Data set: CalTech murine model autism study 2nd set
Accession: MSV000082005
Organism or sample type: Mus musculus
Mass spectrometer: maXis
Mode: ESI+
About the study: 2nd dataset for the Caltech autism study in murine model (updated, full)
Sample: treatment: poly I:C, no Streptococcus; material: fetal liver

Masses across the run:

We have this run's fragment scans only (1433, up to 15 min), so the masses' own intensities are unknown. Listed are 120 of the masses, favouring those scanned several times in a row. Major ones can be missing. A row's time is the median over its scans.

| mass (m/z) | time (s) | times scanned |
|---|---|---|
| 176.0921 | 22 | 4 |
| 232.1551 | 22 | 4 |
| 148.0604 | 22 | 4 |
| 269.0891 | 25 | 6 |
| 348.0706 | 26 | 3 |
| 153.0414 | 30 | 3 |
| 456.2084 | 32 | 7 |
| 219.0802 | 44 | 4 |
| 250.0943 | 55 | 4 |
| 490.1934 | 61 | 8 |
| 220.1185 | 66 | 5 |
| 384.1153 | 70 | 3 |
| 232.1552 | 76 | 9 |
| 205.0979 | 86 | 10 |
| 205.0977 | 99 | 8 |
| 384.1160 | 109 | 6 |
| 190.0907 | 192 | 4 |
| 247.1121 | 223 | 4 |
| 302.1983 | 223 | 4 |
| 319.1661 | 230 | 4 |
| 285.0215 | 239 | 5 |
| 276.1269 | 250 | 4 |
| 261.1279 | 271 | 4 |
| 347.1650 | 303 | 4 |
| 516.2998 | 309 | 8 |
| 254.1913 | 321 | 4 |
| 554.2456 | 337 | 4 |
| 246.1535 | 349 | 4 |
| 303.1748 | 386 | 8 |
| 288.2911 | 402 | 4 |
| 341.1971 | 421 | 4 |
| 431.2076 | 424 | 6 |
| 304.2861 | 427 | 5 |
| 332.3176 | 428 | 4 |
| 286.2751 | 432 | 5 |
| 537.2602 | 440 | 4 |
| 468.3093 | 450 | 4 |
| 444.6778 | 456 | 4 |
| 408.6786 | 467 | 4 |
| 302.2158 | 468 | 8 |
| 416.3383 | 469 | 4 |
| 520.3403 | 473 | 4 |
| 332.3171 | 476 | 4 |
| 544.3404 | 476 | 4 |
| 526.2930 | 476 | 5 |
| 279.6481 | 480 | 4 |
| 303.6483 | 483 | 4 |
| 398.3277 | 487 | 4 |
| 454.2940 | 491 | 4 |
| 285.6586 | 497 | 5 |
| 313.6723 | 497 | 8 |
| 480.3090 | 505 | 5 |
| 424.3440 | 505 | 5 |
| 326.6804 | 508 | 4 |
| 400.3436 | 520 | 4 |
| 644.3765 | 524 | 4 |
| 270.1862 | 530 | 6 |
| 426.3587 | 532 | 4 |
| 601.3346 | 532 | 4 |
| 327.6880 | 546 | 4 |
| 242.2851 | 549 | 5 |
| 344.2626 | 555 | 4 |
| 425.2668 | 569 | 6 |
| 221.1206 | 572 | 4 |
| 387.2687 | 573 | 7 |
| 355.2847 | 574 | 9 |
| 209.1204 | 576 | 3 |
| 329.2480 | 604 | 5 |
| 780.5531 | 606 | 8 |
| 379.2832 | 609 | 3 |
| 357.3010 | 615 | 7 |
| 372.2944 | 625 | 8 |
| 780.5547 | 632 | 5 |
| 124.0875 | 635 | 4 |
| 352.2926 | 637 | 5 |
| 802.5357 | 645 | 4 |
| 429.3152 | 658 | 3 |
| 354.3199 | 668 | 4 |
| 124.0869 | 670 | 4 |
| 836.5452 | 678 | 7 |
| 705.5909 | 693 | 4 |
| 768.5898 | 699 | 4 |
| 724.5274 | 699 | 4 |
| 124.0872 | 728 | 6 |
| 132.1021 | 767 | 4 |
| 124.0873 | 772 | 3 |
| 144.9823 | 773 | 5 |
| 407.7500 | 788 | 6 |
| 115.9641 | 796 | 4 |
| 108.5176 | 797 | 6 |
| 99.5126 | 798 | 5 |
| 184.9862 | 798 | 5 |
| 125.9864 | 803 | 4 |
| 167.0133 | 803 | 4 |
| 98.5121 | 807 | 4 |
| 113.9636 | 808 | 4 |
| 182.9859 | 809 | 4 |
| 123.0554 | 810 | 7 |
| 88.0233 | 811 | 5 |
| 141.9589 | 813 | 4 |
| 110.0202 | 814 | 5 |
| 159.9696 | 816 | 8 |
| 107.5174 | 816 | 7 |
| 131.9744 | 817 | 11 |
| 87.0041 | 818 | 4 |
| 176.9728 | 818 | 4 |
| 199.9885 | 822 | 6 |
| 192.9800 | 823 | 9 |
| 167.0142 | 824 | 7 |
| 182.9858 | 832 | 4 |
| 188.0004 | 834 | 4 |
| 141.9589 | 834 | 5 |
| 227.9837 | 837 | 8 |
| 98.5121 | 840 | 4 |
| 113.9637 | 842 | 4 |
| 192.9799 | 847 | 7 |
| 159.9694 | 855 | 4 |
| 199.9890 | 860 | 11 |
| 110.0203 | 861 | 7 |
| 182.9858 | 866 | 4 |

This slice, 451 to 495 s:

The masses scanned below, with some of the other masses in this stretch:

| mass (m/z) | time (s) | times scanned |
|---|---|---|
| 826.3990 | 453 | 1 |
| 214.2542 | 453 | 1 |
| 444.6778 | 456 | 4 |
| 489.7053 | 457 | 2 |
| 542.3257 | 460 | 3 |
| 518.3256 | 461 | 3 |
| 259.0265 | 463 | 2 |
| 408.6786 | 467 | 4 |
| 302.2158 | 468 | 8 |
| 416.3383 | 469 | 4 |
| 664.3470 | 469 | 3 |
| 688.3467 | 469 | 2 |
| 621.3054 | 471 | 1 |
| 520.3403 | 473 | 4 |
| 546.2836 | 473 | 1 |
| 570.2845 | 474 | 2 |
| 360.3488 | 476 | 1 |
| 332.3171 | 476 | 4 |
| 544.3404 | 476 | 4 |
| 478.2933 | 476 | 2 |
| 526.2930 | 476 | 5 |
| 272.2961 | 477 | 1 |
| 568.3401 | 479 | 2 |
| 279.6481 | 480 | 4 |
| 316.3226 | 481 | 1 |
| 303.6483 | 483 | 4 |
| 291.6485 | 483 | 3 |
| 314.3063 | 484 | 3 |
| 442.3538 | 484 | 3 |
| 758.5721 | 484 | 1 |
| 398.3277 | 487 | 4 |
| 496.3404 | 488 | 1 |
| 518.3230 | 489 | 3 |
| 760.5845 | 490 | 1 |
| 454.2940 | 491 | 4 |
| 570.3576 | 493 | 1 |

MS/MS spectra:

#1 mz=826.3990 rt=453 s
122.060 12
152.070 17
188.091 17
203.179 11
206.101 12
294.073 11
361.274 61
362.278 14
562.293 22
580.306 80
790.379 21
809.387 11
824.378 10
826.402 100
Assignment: Losses from the precursor: 2 H2O to 790.379.

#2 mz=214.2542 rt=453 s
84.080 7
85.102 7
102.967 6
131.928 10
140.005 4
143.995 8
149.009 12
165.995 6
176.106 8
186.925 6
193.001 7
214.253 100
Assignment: Tentative composition C14H32N+. This scan alone may not settle the call.

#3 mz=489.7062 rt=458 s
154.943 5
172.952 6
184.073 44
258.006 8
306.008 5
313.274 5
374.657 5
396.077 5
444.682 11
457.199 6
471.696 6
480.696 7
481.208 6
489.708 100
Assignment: Losses from the precursor: H2O to 471.696, CH3NO to 444.682.

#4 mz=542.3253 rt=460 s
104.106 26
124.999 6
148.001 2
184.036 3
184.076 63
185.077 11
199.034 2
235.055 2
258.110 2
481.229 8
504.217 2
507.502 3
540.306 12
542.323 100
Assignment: Probably LPC 20:5, C28H48NO7P, as [M+H]+. Estimated probability 0.77.
Annotated peaks: 542.323 = C28H49NO7P+ (precursor) | 184.076 = C12H10NO+ | 184.036 = C4H11NO5P+ | 124.999 = C2H6O4P+ | 104.106 = C5H14NO+

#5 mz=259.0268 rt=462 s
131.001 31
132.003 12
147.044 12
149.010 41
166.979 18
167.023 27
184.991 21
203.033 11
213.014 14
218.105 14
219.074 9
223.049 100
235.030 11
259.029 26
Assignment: Likely metal adduct ion. Estimated probability 0.63.

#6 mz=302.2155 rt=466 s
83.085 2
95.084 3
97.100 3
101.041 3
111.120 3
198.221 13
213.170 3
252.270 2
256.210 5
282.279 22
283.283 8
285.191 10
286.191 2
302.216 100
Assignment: Tentative composition C16H32NO2S+.

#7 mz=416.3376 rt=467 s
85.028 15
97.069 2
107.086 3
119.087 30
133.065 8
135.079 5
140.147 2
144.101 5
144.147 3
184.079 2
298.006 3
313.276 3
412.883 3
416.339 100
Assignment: Level 3: CAR 16:0;O | C23H45NO5 | [M+H]+.
Annotated peaks: 416.339 = C23H46NO5+ (precursor) | 144.101 = C7H14NO2+ | 133.065 = C9H9O+ | 107.086 = C8H11+ | 85.028 = C4H5O2+

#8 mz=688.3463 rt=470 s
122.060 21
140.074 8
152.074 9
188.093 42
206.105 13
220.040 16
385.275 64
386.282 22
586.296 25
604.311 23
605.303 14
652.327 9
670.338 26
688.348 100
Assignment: [M+H]+ of C33H54NO12P; a weak lead is CCC=CCC=CCC=CCC=CCC=CCC=CCCC(=O)OC(CO)COP(=O)(O)OCCNCC1(O)OCC(O)C(O)C1O or something close to it. Estimated probability 0.51.
Structure candidates for C33H54NO12P [M+H]+, most likely first: CCC=CCC=CCC=CCC=CCC=CCC=CCCC(=O)OC(CO)COP(=O)(O)OCCNCC1(O)OCC(O)C(O)C1O, p=0.37 | CCC=CCC=CCC=CCC=CCC=CCC=CCCC(=O)OCC(O)COP(=O)(O)OCCNCC1(O)OCC(O)C(O)C1O, p=0.33 | something else, p=0.30
Annotated peaks: 688.348 = C33H55NO12P+ (precursor) | 670.338 = C33H53NO11P+ | 652.327 = C33H51NO10P+ | 385.275 = C25H37O3+ | 122.060 = C7H8NO+

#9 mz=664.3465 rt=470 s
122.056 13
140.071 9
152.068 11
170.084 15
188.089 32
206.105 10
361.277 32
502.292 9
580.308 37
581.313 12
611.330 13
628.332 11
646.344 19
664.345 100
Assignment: Tentative composition C31H55NO12P+. This scan alone may not settle the call.

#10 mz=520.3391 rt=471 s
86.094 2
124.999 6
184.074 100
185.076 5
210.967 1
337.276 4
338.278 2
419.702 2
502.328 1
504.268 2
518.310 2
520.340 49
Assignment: Probably LPC 18:2, C26H50NO7P, as [M+H]+. Estimated probability 0.84.
Annotated peaks: 520.340 = C26H51NO7P+ (precursor) | 124.999 = C2H6O4P+

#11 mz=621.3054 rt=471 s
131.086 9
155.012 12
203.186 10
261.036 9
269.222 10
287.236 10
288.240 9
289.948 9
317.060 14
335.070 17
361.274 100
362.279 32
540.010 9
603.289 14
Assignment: Probably LPI 20:4, C29H49O12P, as [M+H]+. Estimated probability 0.74.
Annotated peaks: 603.289 = C29H48O11P+ | 361.274 = C23H37O3+ | 287.236 = C20H31O+ | 261.036 = C6H14O9P+ | 131.086 = C10H11+

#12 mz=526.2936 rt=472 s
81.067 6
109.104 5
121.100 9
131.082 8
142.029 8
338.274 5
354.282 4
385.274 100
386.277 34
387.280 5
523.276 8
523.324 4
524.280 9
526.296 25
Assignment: Fragments are those of a lysophosphatidylethanolamine. Mass fits LPE 22:6, C27H44NO7P, as [M+H]+.
Annotated peaks: 526.296 = C27H45NO7P+ (precursor) | 385.274 = C25H37O3+ | 121.100 = C9H13+

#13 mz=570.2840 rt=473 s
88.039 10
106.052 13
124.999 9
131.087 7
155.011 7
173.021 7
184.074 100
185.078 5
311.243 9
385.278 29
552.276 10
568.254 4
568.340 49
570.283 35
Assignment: The ion is C28H45NO9P+. This scan alone may not settle the call.

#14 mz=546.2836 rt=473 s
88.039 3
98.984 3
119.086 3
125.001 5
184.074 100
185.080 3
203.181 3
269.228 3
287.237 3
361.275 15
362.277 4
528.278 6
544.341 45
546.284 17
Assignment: Probably LPS 20:4, C26H44NO9P, as [M+H]+. Estimated probability 0.89.
Annotated peaks: 546.284 = C26H45NO9P+ (precursor) | 361.275 = C23H37O3+ | 184.074 = C5H15NO4P+ | 125.001 = C2H6O4P+

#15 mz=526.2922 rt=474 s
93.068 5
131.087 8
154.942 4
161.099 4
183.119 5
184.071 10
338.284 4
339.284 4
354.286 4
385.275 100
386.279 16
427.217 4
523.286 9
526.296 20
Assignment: The ion is C27H45NO7P+. Estimated probability 0.95. Likely class: Glycerophospholipids. This scan alone may not settle the call.
Annotated peaks: 526.296 = C27H45NO7P+ (precursor) | 385.275 = C25H37O3+

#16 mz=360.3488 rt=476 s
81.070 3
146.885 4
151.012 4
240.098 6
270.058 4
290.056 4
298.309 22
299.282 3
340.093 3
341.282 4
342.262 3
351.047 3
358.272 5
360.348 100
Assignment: Tentative composition C21H46NO3+.

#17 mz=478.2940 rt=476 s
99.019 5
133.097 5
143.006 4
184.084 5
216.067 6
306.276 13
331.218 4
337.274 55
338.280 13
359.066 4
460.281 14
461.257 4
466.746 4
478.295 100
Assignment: lysophosphatidylethanolamine; LPE 18:2; C23H44NO7P; [M+H]+.
Annotated peaks: 478.295 = C23H45NO7P+ (precursor) | 460.281 = C23H43NO6P+ | 338.280 = C17H41NO3P+ | 337.274 = C21H37O3+ | 216.067 = C12H10NO3+

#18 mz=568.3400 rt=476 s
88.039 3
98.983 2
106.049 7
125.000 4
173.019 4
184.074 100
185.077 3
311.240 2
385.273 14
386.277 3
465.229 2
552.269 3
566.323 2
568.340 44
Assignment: Ion C30H51NO7P+, likely [M+H]+ of C30H50NO7P; structure open. Estimated probability 0.87. Likely class: Glycerophospholipids.
Annotated peaks: 568.340 = C30H51NO7P+ (precursor) | 125.000 = C2H6O4P+ | 106.049 = C3H8NO3+

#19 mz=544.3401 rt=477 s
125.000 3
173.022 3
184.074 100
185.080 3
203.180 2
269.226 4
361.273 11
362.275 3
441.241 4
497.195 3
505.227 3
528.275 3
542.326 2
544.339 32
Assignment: Ion C28H51NO7P+, likely [M+H]+ of C28H50NO7P; structure open. Estimated probability 0.91.
Annotated peaks: 544.339 = C28H51NO7P+ (precursor) | 361.273 = C23H37O3+ | 269.226 = C20H29+ | 184.074 = C5H15NO4P+

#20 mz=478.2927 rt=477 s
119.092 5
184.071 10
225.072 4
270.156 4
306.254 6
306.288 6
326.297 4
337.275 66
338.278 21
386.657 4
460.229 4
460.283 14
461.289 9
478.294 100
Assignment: The ion is C23H45NO7P+. Estimated probability 0.97.
Annotated peaks: 478.294 = C23H45NO7P+ (precursor) | 460.283 = C23H43NO6P+ | 337.275 = C21H37O3+

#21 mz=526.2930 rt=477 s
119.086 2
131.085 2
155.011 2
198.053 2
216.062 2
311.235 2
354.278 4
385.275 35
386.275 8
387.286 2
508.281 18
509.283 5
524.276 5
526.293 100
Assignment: LPE 22:6, C27H44NO7P, [M+H]+; lysophosphatidylethanolamine by its class-specific fragments. Double-bond position and branching are not determined.
Annotated peaks: 526.293 = C27H45NO7P+ (precursor) | 508.281 = C27H43NO6P+ | 385.275 = C25H37O3+ | 216.062 = C5H15NO6P+ | 198.053 = C5H13NO5P+ | 155.011 = C3H8O5P+ | 131.085 = C10H11+ | 119.086 = C9H11+

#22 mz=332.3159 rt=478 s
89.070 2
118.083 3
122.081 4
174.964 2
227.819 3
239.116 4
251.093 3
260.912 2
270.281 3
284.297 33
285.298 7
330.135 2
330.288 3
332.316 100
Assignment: Tentative composition C19H42NO3+.

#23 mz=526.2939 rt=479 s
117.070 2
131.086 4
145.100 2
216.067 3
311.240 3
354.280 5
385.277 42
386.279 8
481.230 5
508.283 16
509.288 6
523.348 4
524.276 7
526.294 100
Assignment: LPE 22:6, C27H44NO7P, [M+H]+; lysophosphatidylethanolamine by its class-specific fragments.
Annotated peaks: 526.294 = C27H45NO7P+ (precursor) | 508.283 = C27H43NO6P+ | 354.280 = C24H36NO+ | 216.067 = C12H10NO3+ | 131.086 = C10H11+ | 117.070 = C9H9+

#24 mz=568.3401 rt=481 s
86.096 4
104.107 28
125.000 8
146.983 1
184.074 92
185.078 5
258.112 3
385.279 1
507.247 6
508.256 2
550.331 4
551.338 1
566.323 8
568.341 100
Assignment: Lipid: LPC 22:6 (C30H50NO7P, [M+H]+). Double-bond position and branching are not determined.
Annotated peaks: 568.341 = C30H51NO7P+ (precursor) | 550.331 = C30H49NO6P+ | 184.074 = C5H15NO4P+ | 125.000 = C2H6O4P+ | 104.107 = C5H14NO+ | 86.096 = C5H12N+

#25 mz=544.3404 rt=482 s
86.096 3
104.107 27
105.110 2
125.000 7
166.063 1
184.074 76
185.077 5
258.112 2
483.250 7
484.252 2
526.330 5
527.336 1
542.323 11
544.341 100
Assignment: LPC 20:4, C28H50NO7P, [M+H]+; lysophosphatidylcholine by its class-specific fragments.
Annotated peaks: 544.341 = C28H51NO7P+ (precursor) | 526.330 = C28H49NO6P+ | 184.074 = C5H15NO4P+ | 125.000 = C2H6O4P+ | 104.107 = C5H14NO+ | 86.096 = C5H12N+

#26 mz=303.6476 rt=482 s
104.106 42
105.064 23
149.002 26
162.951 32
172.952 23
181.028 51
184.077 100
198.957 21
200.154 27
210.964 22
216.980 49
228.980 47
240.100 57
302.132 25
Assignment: Unknown.

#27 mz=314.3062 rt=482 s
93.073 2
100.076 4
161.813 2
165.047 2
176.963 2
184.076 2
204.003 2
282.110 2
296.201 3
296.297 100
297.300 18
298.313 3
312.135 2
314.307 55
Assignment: The ion is C19H40NO2+. This scan alone may not settle the call.

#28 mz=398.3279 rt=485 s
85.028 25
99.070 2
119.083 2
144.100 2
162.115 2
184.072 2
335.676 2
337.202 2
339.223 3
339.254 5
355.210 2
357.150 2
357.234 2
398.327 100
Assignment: The ion is C23H44NO4+. Estimated probability 0.99. Likely class: Fatty Acyls.
Annotated peaks: 398.327 = C23H44NO4+ (precursor) | 339.254 = C20H35O4+ | 85.028 = C4H5O2+

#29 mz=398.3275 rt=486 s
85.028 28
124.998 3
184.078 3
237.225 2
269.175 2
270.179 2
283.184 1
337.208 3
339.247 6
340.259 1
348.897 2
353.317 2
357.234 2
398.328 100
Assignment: The ion is C23H44NO4+. Estimated probability 0.94. Likely class: Fatty Acyls.
Annotated peaks: 398.328 = C23H44NO4+ (precursor) | 269.175 = C15H25O4+ | 85.028 = C4H5O2+

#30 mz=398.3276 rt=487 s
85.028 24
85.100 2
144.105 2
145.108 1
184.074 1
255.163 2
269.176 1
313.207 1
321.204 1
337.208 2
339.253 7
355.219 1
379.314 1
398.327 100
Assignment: The ion is C23H44NO4+. Estimated probability 0.99. Likely class: Fatty Acyls.
Annotated peaks: 398.327 = C23H44NO4+ (precursor) | 339.253 = C20H35O4+ | 269.176 = C15H25O4+ | 85.028 = C4H5O2+

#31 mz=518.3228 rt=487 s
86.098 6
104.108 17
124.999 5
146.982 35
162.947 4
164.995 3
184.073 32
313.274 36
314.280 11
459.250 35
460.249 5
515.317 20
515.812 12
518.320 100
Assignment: Lipid LPC 16:0 (C24H50NO7P, [M+Na]+); chains and positions are not fixed. Estimated probability 0.91.
Annotated peaks: 518.320 = C24H50NNaO7P+ (precursor) | 459.250 = C21H41NaO7P+ | 313.274 = C19H37O3+ | 146.982 = C2H5NaO4P+ | 104.108 = C5H14NO+

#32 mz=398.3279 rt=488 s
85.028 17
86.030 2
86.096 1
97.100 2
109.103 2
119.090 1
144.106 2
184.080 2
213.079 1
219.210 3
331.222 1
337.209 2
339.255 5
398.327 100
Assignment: The ion is C23H44NO4+. Estimated probability 0.95. Likely class: Fatty Acyls.
Annotated peaks: 398.327 = C23H44NO4+ (precursor) | 219.210 = C16H27+ | 97.100 = C7H13+ | 86.096 = C5H12N+ | 85.028 = C4H5O2+

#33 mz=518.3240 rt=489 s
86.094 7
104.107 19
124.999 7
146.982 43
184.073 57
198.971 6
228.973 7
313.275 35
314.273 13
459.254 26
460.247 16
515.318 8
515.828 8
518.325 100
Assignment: The ion is C24H50NNaO7P+. Estimated probability 1.00. Likely class: Glycerophospholipids.
Annotated peaks: 518.325 = C24H50NNaO7P+ (precursor) | 313.275 = C19H37O3+ | 146.982 = C2H5NaO4P+ | 104.107 = C5H14NO+

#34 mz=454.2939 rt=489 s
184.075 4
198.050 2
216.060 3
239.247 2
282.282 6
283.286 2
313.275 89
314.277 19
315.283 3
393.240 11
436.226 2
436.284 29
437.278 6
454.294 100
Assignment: Level 3: LPE 16:0 | C21H44NO7P | [M+H]+.
Annotated peaks: 454.294 = C21H45NO7P+ (precursor) | 436.284 = C21H43NO6P+ | 393.240 = C19H38O6P+ | 313.275 = C19H37O3+

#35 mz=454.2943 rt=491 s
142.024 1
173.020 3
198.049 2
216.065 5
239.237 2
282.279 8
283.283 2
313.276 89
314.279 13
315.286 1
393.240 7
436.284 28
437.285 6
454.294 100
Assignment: LPE 16:0, C21H44NO7P, [M+H]+; lysophosphatidylethanolamine by its class-specific fragments.
Annotated peaks: 454.294 = C21H45NO7P+ (precursor) | 436.284 = C21H43NO6P+ | 393.240 = C19H38O6P+ | 313.276 = C19H37O3+ | 282.279 = C18H36NO+

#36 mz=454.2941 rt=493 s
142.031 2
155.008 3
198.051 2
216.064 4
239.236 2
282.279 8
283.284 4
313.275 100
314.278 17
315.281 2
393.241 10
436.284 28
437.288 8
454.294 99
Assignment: Fragments are those of a lysophosphatidylethanolamine. Mass fits LPE 16:0, C21H44NO7P, as [M+H]+.
Annotated peaks: 454.294 = C21H45NO7P+ (precursor) | 436.284 = C21H43NO6P+ | 393.241 = C19H38O6P+ | 313.275 = C19H37O3+ | 282.279 = C18H36NO+ | 216.064 = C5H15NO6P+

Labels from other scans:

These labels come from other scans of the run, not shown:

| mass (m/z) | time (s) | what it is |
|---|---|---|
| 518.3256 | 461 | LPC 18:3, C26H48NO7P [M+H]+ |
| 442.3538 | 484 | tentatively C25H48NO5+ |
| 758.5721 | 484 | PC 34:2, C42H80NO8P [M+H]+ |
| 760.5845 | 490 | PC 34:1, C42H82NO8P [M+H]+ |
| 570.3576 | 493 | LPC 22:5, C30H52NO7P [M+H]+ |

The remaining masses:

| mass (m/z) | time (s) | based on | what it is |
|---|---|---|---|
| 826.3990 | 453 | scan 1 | no label |
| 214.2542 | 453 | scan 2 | tentatively C14H32N+ |
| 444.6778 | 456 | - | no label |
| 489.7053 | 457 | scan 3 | no label |
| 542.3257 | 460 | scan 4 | likely LPC 20:5, C28H48NO7P [M+H]+ |
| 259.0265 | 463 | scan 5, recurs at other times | probably a metal adduct ion (perhaps background, or a peak's tail) |
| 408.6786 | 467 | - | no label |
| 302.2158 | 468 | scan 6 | tentatively C16H32NO2S+ |
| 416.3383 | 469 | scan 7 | CAR 16:0;O, C23H45NO5 [M+H]+ |
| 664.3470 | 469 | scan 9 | tentatively C31H55NO12P+ |
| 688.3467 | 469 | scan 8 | tentatively CCC=CCC=CCC=CCC=CCC=CCC=CCCC(=O)OC(CO)COP(=O)(O)OCCNCC1(O)OCC(O)C(O)C1O or an isomer, C33H54NO12P [M+H]+ |
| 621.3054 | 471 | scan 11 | likely LPI 20:4, C29H49O12P [M+H]+ |
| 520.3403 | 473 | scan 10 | likely LPC 18:2, C26H50NO7P [M+H]+ |
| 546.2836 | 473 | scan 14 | likely LPS 20:4, C26H44NO9P [M+H]+ |
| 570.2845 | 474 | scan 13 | probably C28H45NO9P+ |
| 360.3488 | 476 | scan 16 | tentatively C21H46NO3+ |
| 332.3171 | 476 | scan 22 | tentatively C19H42NO3+ |
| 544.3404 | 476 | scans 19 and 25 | LPC 20:4, C28H50NO7P [M+H]+ |
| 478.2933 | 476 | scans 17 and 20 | LPE 18:2, C23H44NO7P [M+H]+ |
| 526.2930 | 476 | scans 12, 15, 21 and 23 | LPE 22:6, C27H44NO7P [M+H]+ |
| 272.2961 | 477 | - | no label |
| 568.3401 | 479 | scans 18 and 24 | LPC 22:6, C30H50NO7P [M+H]+ |
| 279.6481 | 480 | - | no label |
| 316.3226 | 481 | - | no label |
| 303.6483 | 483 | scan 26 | no label |
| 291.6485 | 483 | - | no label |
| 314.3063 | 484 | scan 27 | probably C19H40NO2+ |
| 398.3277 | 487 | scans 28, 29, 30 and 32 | C23H44NO4+ |
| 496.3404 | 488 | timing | probably [M+H]+ of the molecule that gives 518.3230 (LPC 16:0) |
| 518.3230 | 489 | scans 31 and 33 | LPC 16:0, C24H50NO7P [M+Na]+ |
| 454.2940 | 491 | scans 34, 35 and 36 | LPE 16:0, C21H44NO7P [M+H]+ |

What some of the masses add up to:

- At 489 s, 2 masses probably come from one molecule, LPC 16:0 (C24H50NO7P): 518.3230 [M+Na]+ and 496.3404 [M+H]+.